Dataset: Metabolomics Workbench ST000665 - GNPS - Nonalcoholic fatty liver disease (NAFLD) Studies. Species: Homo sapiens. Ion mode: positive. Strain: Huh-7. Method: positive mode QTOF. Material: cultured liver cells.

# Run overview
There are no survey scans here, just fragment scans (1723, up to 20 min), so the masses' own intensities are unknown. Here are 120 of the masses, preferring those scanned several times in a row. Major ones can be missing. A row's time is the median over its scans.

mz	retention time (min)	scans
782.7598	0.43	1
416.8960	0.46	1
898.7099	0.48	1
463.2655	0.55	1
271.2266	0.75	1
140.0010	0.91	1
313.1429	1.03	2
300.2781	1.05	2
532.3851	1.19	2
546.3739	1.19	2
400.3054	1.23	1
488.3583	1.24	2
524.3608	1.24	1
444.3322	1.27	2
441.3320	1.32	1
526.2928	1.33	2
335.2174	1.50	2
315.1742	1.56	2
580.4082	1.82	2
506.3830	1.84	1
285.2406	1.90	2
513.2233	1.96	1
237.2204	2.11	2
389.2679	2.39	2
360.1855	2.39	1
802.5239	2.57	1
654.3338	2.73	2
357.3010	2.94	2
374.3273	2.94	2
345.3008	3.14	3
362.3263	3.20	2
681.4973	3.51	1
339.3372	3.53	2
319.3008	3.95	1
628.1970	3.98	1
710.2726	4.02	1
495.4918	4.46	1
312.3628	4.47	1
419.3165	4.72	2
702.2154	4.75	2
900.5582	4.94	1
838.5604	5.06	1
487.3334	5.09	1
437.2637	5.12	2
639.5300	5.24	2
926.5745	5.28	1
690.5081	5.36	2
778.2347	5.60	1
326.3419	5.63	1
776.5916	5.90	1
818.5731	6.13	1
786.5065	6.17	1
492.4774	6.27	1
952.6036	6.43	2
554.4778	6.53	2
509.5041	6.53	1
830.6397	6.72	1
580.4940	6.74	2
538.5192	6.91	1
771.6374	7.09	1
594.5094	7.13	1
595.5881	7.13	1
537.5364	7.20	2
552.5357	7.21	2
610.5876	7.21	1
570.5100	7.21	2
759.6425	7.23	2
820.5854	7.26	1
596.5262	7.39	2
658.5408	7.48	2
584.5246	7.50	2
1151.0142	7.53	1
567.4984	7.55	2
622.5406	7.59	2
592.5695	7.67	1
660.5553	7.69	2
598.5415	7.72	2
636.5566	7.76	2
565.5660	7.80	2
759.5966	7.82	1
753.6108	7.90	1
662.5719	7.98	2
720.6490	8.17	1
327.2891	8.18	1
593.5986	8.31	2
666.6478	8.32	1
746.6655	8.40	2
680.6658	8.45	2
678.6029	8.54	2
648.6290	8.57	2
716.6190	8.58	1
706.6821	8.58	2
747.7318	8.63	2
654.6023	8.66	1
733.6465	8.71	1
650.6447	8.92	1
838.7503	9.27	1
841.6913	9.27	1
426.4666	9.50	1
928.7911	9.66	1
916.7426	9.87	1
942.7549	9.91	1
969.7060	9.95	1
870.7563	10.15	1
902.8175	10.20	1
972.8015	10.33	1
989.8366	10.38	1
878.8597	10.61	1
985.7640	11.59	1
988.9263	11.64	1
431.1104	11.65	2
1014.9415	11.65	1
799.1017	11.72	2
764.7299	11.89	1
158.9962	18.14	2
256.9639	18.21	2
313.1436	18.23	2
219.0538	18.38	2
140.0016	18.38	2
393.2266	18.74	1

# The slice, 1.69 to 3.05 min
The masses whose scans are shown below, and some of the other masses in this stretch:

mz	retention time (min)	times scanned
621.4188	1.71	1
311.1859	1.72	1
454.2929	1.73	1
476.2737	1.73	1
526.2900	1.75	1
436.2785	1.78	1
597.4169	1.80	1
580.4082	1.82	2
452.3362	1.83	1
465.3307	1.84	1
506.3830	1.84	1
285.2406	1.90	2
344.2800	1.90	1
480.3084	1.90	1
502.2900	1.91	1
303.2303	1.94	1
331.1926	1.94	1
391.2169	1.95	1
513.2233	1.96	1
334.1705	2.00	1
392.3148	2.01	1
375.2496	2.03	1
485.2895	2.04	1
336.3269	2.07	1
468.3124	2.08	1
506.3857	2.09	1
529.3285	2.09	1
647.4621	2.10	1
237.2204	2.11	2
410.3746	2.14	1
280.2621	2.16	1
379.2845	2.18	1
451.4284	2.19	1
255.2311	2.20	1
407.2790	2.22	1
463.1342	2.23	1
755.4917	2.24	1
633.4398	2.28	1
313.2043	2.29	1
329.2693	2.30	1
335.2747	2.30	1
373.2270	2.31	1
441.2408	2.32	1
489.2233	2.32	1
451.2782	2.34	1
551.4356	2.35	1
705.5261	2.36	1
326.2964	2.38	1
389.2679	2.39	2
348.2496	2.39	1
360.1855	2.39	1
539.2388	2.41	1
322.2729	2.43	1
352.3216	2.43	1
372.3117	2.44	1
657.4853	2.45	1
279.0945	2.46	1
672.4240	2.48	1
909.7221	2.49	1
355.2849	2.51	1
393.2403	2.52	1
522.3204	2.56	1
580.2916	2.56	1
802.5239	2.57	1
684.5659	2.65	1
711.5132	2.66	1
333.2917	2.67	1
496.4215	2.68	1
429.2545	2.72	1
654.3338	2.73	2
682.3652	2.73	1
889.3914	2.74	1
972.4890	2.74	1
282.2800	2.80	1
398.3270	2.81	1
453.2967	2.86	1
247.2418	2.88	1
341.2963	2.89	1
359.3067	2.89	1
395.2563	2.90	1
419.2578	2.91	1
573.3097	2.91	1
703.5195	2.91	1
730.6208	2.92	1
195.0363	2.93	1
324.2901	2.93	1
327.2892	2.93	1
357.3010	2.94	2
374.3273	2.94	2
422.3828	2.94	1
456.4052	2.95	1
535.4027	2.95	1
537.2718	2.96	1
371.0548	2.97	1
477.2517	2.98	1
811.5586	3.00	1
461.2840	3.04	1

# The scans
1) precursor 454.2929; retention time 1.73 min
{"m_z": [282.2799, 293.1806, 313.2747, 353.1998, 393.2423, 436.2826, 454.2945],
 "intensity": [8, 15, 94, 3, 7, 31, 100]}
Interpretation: Assigned ions: 436.2826 C21H43NO6P+, 393.2423 C19H38O6P+, 313.2747 C19H37O3+, 282.2799 C18H36NO+. LPE 16:0, C21H44NO7P, [M+H]+; lysophosphatidylethanolamine by its class-specific fragments.

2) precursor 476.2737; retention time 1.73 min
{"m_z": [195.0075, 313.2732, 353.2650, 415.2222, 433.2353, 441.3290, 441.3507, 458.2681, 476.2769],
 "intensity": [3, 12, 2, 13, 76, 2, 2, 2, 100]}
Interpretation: Appears at about the same time as scan 1, and the two masses fit one molecule, C21H44NO7P, as [M+H]+ there and [M+Na]+ here. Assigned ions: 433.2353 C19H39NaO7P+, 415.2222 C19H37NaO6P+, 313.2732 C19H37O3+. A weak lead: LPE 16:0, C21H44NO7P, [M+Na]+. (p = 0.60)

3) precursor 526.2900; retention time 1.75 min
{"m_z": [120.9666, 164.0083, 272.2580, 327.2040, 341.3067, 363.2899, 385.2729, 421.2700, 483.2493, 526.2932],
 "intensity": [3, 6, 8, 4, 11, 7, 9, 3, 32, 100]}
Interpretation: Neutral losses: C2H8NO4P to 385.2729. Assigned product ions: 483.2493 C23H41NaO7P+, 341.3067 C21H41O3+, 272.2580 C16H34NO2+. Probably LPE 20:3, C25H46NO7P, as [M+Na]+. (p = 0.89)

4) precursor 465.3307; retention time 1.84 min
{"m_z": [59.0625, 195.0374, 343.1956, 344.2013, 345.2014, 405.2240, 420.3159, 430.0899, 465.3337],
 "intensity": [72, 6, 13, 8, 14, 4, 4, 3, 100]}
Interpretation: Best ion formula, uncertain: C26H45N2O5+. This ion alone may not settle the call.

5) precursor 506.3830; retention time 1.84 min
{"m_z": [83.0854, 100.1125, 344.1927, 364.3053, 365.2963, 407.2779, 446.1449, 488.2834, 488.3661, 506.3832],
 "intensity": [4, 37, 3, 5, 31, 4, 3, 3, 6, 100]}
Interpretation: Low-mass fragments fit 100.1125 C6H14N+, 83.0854 C6H11+.

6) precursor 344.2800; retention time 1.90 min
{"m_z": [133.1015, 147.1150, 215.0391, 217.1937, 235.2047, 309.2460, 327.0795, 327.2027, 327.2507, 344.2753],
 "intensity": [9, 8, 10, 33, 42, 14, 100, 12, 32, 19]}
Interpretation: Best ion formula, uncertain: C19H38NO4+. The call may need more than this one scan.

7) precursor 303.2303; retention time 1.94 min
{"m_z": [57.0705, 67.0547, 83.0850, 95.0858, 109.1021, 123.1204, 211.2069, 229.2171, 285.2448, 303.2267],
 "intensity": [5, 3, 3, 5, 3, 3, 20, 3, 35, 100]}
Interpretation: Low-mass fragments fit 109.1021 C8H13+, 95.0858 C7H11+, 83.0850 C6H11+, 67.0547 C5H7+, 57.0705 C4H9+.

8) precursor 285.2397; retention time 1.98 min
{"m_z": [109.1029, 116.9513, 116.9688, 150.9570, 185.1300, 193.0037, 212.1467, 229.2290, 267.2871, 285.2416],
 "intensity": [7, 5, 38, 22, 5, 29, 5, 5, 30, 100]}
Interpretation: Unassigned.

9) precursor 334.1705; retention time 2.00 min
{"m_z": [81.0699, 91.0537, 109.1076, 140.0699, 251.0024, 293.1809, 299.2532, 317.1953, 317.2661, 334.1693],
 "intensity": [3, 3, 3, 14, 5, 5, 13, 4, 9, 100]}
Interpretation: Low-mass fragments fit 81.0699 C6H9+.

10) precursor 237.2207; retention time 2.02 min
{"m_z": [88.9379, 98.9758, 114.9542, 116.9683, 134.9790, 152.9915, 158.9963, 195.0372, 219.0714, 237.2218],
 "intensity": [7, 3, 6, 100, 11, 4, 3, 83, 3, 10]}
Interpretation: Best ion formula, uncertain: C16H29O+. This ion alone may not settle the call. Much of the strong signal is not assigned to this ion.

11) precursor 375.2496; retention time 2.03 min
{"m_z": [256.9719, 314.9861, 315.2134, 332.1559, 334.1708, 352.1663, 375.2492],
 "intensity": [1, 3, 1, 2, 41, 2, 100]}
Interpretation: Best ion formula, uncertain: C21H36NaO4+. This ion alone may not settle the call.

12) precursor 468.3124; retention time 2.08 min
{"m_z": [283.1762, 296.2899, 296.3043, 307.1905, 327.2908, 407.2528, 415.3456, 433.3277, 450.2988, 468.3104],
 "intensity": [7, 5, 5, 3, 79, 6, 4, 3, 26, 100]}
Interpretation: Tentative formulas, best first: C29H42NO4+ 0.89. The first would be C29H41NO4 as [M+H]+.

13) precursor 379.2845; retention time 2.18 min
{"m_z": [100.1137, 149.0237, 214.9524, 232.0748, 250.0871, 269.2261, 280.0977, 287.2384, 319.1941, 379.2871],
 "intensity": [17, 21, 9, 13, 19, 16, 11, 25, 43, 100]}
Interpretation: Assigned ions: 287.2384 C20H31O+, 149.0237 C8H5O3+. Ion formula C23H39O4+; adduct and structure open.

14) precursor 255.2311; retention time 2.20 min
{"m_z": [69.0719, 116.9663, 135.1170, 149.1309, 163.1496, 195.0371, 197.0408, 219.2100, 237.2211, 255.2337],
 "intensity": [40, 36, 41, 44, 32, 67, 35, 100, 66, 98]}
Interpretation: Neutral losses: H2O to 237.2211, 2 H2O to 219.2100. Ion formula C16H31O2+; adduct and structure open. Much of the strong signal is not assigned to this ion.

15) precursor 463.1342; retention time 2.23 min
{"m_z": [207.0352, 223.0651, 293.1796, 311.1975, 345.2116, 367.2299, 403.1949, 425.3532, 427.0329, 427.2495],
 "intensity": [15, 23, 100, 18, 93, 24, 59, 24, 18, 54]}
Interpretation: Likely siloxane background ion. A better scan would help confirm this. (p = 0.82)

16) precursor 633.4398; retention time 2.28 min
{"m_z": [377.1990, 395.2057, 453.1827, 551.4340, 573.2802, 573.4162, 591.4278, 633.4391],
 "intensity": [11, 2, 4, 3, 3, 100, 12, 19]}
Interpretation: Neutral losses: C2H2O to 591.4278. Tentative formulas, best first: C37H61O8+ 0.14.

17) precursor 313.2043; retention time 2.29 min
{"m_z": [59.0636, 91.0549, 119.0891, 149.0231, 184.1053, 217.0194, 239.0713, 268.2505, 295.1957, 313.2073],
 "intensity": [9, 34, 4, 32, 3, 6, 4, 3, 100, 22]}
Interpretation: Neutral losses: H2O to 295.1957. Low-mass fragments fit 91.0549 C7H7+. Often a marker: 91.0549 (benzyl or tropylium); isomers are possible.

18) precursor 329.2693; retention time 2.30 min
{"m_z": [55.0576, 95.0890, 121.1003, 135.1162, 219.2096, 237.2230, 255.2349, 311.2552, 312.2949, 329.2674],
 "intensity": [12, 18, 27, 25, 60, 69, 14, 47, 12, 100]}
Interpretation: Ion formula C19H37O4+; adduct and structure open. A better scan would help confirm this.

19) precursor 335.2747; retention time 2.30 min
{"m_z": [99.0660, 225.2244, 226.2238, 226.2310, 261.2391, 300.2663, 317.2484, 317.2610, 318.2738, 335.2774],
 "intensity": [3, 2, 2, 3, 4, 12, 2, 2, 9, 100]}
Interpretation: Low-mass fragments fit 99.0660 C3H7N4+.

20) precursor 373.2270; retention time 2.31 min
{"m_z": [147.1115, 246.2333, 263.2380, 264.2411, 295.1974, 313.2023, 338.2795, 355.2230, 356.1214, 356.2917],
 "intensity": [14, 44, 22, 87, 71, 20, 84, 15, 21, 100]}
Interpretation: No confident match or formula.

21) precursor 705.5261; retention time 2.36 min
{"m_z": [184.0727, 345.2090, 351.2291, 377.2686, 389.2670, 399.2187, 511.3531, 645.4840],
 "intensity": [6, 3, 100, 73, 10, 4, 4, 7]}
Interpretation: Best ion formula, uncertain: C40H74NaO8+. A better scan would help confirm this. (p = 0.68)

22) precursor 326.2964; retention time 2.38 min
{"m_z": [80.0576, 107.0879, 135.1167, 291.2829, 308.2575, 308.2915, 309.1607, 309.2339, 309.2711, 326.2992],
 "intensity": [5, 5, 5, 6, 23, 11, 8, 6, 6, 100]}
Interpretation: Neutral losses: NH3 to 309.2711.

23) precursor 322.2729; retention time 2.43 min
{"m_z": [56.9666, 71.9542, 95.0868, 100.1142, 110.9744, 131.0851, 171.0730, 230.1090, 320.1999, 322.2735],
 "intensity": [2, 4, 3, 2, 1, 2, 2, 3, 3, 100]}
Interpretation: Fragment formulas: 131.0851 C10H11+, 95.0868 C7H11+. Best ion formula, uncertain: C20H36NO2+.

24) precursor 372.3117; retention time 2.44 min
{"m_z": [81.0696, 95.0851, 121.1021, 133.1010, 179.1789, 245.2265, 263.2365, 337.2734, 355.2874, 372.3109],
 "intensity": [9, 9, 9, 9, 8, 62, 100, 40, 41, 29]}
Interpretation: Peaks explained: 355.2874 C21H39O4+, 337.2734 C21H37O3+, 263.2365 C18H31O+, 245.2265 C18H29+, 133.1010 C10H13+, 95.0851 C7H11+. [M+NH4]+ of MG 18:2, C21H38O4. (p = 0.96)

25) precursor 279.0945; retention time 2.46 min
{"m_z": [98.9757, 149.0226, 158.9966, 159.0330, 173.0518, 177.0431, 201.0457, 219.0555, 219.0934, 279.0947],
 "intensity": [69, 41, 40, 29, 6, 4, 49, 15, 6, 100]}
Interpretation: Ion formula C18H16OP+; adduct and structure open. Much of the strong signal is not assigned to this ion.

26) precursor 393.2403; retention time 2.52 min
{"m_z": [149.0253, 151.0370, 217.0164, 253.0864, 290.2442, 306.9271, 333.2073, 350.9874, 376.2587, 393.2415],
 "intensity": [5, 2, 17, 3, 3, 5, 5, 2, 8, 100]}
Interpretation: Appears at about the same time as scan 24, and the two masses fit one molecule, C21H38O4, as [M+NH4]+ there and [M+K]+ here. The ion is then C21H38KO4+.

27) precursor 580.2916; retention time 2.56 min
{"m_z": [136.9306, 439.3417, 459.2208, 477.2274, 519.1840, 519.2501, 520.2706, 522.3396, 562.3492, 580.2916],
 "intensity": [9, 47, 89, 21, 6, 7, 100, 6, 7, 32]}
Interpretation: Neutral losses: C2H4O2 to 520.2706. Tentative formulas, best first: C28H47NNaO8S+ 0.16.

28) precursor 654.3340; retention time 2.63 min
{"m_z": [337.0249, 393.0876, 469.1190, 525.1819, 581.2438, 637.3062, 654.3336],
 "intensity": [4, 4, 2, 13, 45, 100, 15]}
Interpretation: Neutral losses: NH3 to 637.3062. Peaks explained: 637.3062 C33H51O8P2+, 581.2438 C29H43O8P2+, 525.1819 C25H35O8P2+, 393.0876 C15H23O8P2+. Tentatively CC(C)(C)c1ccc(OP2(=O)OCC3(CO2)COP(=O)(Oc2ccc(C(C)(C)C)cc2C(C)(C)C)OC3)c(C(C)(C)C)c1 (C33H50O8P2, [M+NH4]+). (p = 0.63).
Candidates for C33H50O8P2 [M+NH4]+, with the chance of each: CC(C)(C)c1ccc(OP2(=O)OCC3(CO2)COP(=O)(Oc2ccc(C(C)(C)C)cc2C(C)(C)C)OC3)c(C(C)(C)C)c1, p=0.63; other, p=0.37

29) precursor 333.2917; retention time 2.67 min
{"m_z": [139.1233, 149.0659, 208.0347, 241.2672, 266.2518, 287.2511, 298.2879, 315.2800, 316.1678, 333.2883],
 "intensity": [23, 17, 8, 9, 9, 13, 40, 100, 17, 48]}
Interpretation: Neutral losses: C2H6O to 287.2511. Low-mass fragments fit 139.1233 C8H15N2+. Tentative formulas, best first: C19H42O2P+ 0.18.

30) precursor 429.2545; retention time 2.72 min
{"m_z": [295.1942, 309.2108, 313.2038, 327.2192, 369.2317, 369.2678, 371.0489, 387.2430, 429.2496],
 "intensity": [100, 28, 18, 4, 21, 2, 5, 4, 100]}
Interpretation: Tentative formulas, best first: C20H37N4O4S+ 0.11.

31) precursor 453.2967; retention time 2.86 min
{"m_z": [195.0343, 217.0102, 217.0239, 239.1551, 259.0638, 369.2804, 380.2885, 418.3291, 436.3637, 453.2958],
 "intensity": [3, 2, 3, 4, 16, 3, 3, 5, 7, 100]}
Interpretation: Best ion formula, uncertain: C27H42NaO4+. This ion alone may not settle the call.

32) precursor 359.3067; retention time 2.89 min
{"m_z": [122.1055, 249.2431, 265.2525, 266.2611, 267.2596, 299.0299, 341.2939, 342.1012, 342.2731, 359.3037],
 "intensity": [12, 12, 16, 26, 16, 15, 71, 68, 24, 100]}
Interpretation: Best ion formula, uncertain: C21H41O4+. The selected precursor is its M+2 isotope peak.

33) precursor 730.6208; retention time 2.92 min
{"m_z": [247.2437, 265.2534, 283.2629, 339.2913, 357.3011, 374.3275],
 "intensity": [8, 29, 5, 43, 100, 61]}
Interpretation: Probably MG 18:1, C21H40O4, as [2M+NH4]+. This ion alone may not settle the call. (p = 0.83)

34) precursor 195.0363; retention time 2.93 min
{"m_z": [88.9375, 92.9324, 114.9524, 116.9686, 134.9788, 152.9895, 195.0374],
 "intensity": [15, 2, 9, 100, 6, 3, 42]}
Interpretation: Likely inorganic or metal-containing ion. (p = 0.80)

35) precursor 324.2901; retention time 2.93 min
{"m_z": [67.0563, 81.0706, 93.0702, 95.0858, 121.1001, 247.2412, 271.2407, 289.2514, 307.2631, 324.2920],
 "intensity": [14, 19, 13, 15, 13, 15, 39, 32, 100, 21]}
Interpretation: Neutral losses: NH3 to 307.2631. Peaks explained: 307.2631 C20H35O2+, 289.2514 C20H33O+, 247.2412 C18H31+, 95.0858 C7H11+, 93.0702 C7H9+, 81.0706 C6H9+. Probably FA 20:3, C20H34O2, as [M+NH4]+. (p = 0.71)

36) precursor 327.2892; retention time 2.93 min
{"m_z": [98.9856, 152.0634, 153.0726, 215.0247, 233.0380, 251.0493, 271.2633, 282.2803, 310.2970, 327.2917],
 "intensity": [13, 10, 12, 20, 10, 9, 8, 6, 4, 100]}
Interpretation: Best ion formula, uncertain: C20H39O3+. This ion alone may not settle the call.

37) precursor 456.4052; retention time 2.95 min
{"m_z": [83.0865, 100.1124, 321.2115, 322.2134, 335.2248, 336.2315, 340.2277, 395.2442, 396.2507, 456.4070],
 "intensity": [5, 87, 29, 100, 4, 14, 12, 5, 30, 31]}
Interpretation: Low-mass fragments fit 100.1124 C6H14N+, 83.0865 C6H11+.

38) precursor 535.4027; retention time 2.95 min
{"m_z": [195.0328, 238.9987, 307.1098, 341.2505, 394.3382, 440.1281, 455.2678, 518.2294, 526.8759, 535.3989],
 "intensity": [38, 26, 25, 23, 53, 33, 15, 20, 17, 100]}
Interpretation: No confident match or formula.

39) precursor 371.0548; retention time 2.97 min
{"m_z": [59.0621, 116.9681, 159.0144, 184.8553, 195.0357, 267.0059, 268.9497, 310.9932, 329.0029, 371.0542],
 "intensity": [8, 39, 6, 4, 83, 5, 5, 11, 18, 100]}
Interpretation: Likely metal adduct ion. (p = 0.78)

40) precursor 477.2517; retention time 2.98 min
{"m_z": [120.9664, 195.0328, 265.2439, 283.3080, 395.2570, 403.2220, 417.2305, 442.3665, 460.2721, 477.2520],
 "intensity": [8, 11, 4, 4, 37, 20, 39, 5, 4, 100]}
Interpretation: Neutral losses: C2H4O2 to 417.2305.

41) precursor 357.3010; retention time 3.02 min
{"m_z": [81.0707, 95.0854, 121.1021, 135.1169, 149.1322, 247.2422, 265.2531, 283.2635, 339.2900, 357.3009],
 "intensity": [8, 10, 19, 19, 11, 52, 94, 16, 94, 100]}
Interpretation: Comes out with scan 33, and together they fit one molecule, C21H40O4, as [2M+NH4]+ there and [M+H]+ here. Neutral losses: H2O (water) to 339.2900. C21H40O4, seen as [M+H]+: MG 18:1. Double-bond position and branching are not determined. Compound class: monoacylglycerol.

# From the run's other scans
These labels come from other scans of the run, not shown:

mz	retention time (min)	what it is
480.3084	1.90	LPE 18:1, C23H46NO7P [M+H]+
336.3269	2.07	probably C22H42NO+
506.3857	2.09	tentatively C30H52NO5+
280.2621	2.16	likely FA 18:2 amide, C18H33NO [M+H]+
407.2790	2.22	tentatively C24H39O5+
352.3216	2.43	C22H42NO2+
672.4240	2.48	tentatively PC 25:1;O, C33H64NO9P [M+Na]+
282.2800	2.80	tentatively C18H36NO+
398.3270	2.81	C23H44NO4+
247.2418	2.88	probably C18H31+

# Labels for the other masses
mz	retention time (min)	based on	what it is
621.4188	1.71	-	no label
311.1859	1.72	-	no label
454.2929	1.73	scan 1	LPE 16:0, C21H44NO7P [M+H]+
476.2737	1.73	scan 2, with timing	probably [M+Na]+ of the molecule that gives 454.2929 (LPE 16:0)
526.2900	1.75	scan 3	likely LPE 20:3, C25H46NO7P [M+Na]+
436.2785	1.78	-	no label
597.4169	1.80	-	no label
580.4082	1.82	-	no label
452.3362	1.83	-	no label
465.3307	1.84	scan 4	tentatively C26H45N2O5+
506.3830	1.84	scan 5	no label
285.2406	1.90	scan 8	no label
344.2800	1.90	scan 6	tentatively C19H38NO4+
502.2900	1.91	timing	probably [M+Na]+ of the molecule that gives 480.3084 (LPE 18:1)
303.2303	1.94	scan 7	no label
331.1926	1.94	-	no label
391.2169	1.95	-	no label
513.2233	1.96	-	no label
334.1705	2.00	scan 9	no label
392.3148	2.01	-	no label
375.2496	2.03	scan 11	tentatively C21H36NaO4+
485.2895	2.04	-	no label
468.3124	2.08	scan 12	no label
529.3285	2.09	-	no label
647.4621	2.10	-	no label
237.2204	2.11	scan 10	tentatively C16H29O+ (the spectrum may be mixed)
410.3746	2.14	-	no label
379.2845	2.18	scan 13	probably C23H39O4+
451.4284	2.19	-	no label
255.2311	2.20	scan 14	probably C16H31O2+ (the spectrum may be mixed)
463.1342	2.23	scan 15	probably a siloxane background ion
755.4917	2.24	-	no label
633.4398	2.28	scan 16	no label
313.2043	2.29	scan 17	no label
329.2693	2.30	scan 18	probably C19H37O4+
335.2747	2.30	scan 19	no label
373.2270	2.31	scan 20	no label
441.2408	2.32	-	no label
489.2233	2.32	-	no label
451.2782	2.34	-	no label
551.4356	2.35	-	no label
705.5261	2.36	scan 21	tentatively C40H74NaO8+
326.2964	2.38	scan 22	no label
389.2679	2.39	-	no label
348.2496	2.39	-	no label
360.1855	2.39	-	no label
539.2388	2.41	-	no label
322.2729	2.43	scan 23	tentatively C20H36NO2+
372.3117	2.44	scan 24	MG 18:2, C21H38O4 [M+NH4]+
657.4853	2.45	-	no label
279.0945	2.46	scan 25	probably C18H16OP+ (the spectrum may be mixed)
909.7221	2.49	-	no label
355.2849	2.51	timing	probably [M+H]+ of the molecule that gives 372.3117 (MG 18:2)
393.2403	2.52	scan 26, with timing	probably [M+K]+ of the molecule that gives 372.3117 (MG 18:2)
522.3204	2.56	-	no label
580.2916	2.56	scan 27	no label
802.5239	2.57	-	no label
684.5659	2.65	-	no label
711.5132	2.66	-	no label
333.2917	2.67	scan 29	no label
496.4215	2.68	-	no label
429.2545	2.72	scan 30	no label
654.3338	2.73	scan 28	tentatively CC(C)(C)c1ccc(OP2(=O)OCC3(CO2)COP(=O)(Oc2ccc(C(C)(C)C)cc2C(C)(C)C)OC3)c(C(C)(C)C)c1, C33H50O8P2 [M+NH4]+, usually a lab contaminant
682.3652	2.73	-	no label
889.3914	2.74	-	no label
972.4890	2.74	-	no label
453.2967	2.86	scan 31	tentatively C27H42NaO4+
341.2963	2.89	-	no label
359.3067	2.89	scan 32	perhaps an isotope peak of C21H41O4+
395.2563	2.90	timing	probably [M+K]+ of the molecule that gives 357.3010 (putatively MG 18:1)
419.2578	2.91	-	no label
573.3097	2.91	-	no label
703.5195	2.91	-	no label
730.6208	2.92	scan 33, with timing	probably [2M+NH4]+ of the molecule that gives 357.3010 (putatively MG 18:1)
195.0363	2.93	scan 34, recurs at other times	probably an inorganic or metal-containing ion (perhaps background, or a peak's tail)
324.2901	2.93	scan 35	likely FA 20:3, C20H34O2 [M+NH4]+
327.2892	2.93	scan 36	tentatively C20H39O3+
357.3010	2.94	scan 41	putatively MG 18:1, C21H40O4 [M+H]+
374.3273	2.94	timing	probably [M+NH4]+ of the molecule that gives 357.3010 (putatively MG 18:1)
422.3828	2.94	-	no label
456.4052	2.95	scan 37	no label
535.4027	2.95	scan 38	no label
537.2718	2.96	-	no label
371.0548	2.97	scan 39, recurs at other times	probably a metal adduct ion (perhaps background, or a peak's tail)
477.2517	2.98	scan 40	no label
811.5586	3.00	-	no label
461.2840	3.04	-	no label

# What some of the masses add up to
- At 1.73 min, 2 masses probably come from one molecule, LPE 16:0 (C21H44NO7P): 454.2929 [M+H]+ and 476.2737 [M+Na]+.
- At 1.90 min, 2 masses probably come from one molecule, LPE 18:1 (C23H46NO7P): 480.3084 [M+H]+ and 502.2900 [M+Na]+.
- At 2.44 min, 3 masses probably come from one molecule, MG 18:2 (C21H38O4): 372.3117 [M+NH4]+, 355.2849 [M+H]+ and 393.2403 [M+K]+.
- At 2.94 min, 4 masses probably come from one molecule, putatively MG 18:1 (C21H40O4): 357.3010 [M+H]+, 374.3273 [M+NH4]+, 395.2563 [M+K]+ and 730.6208 [2M+NH4]+.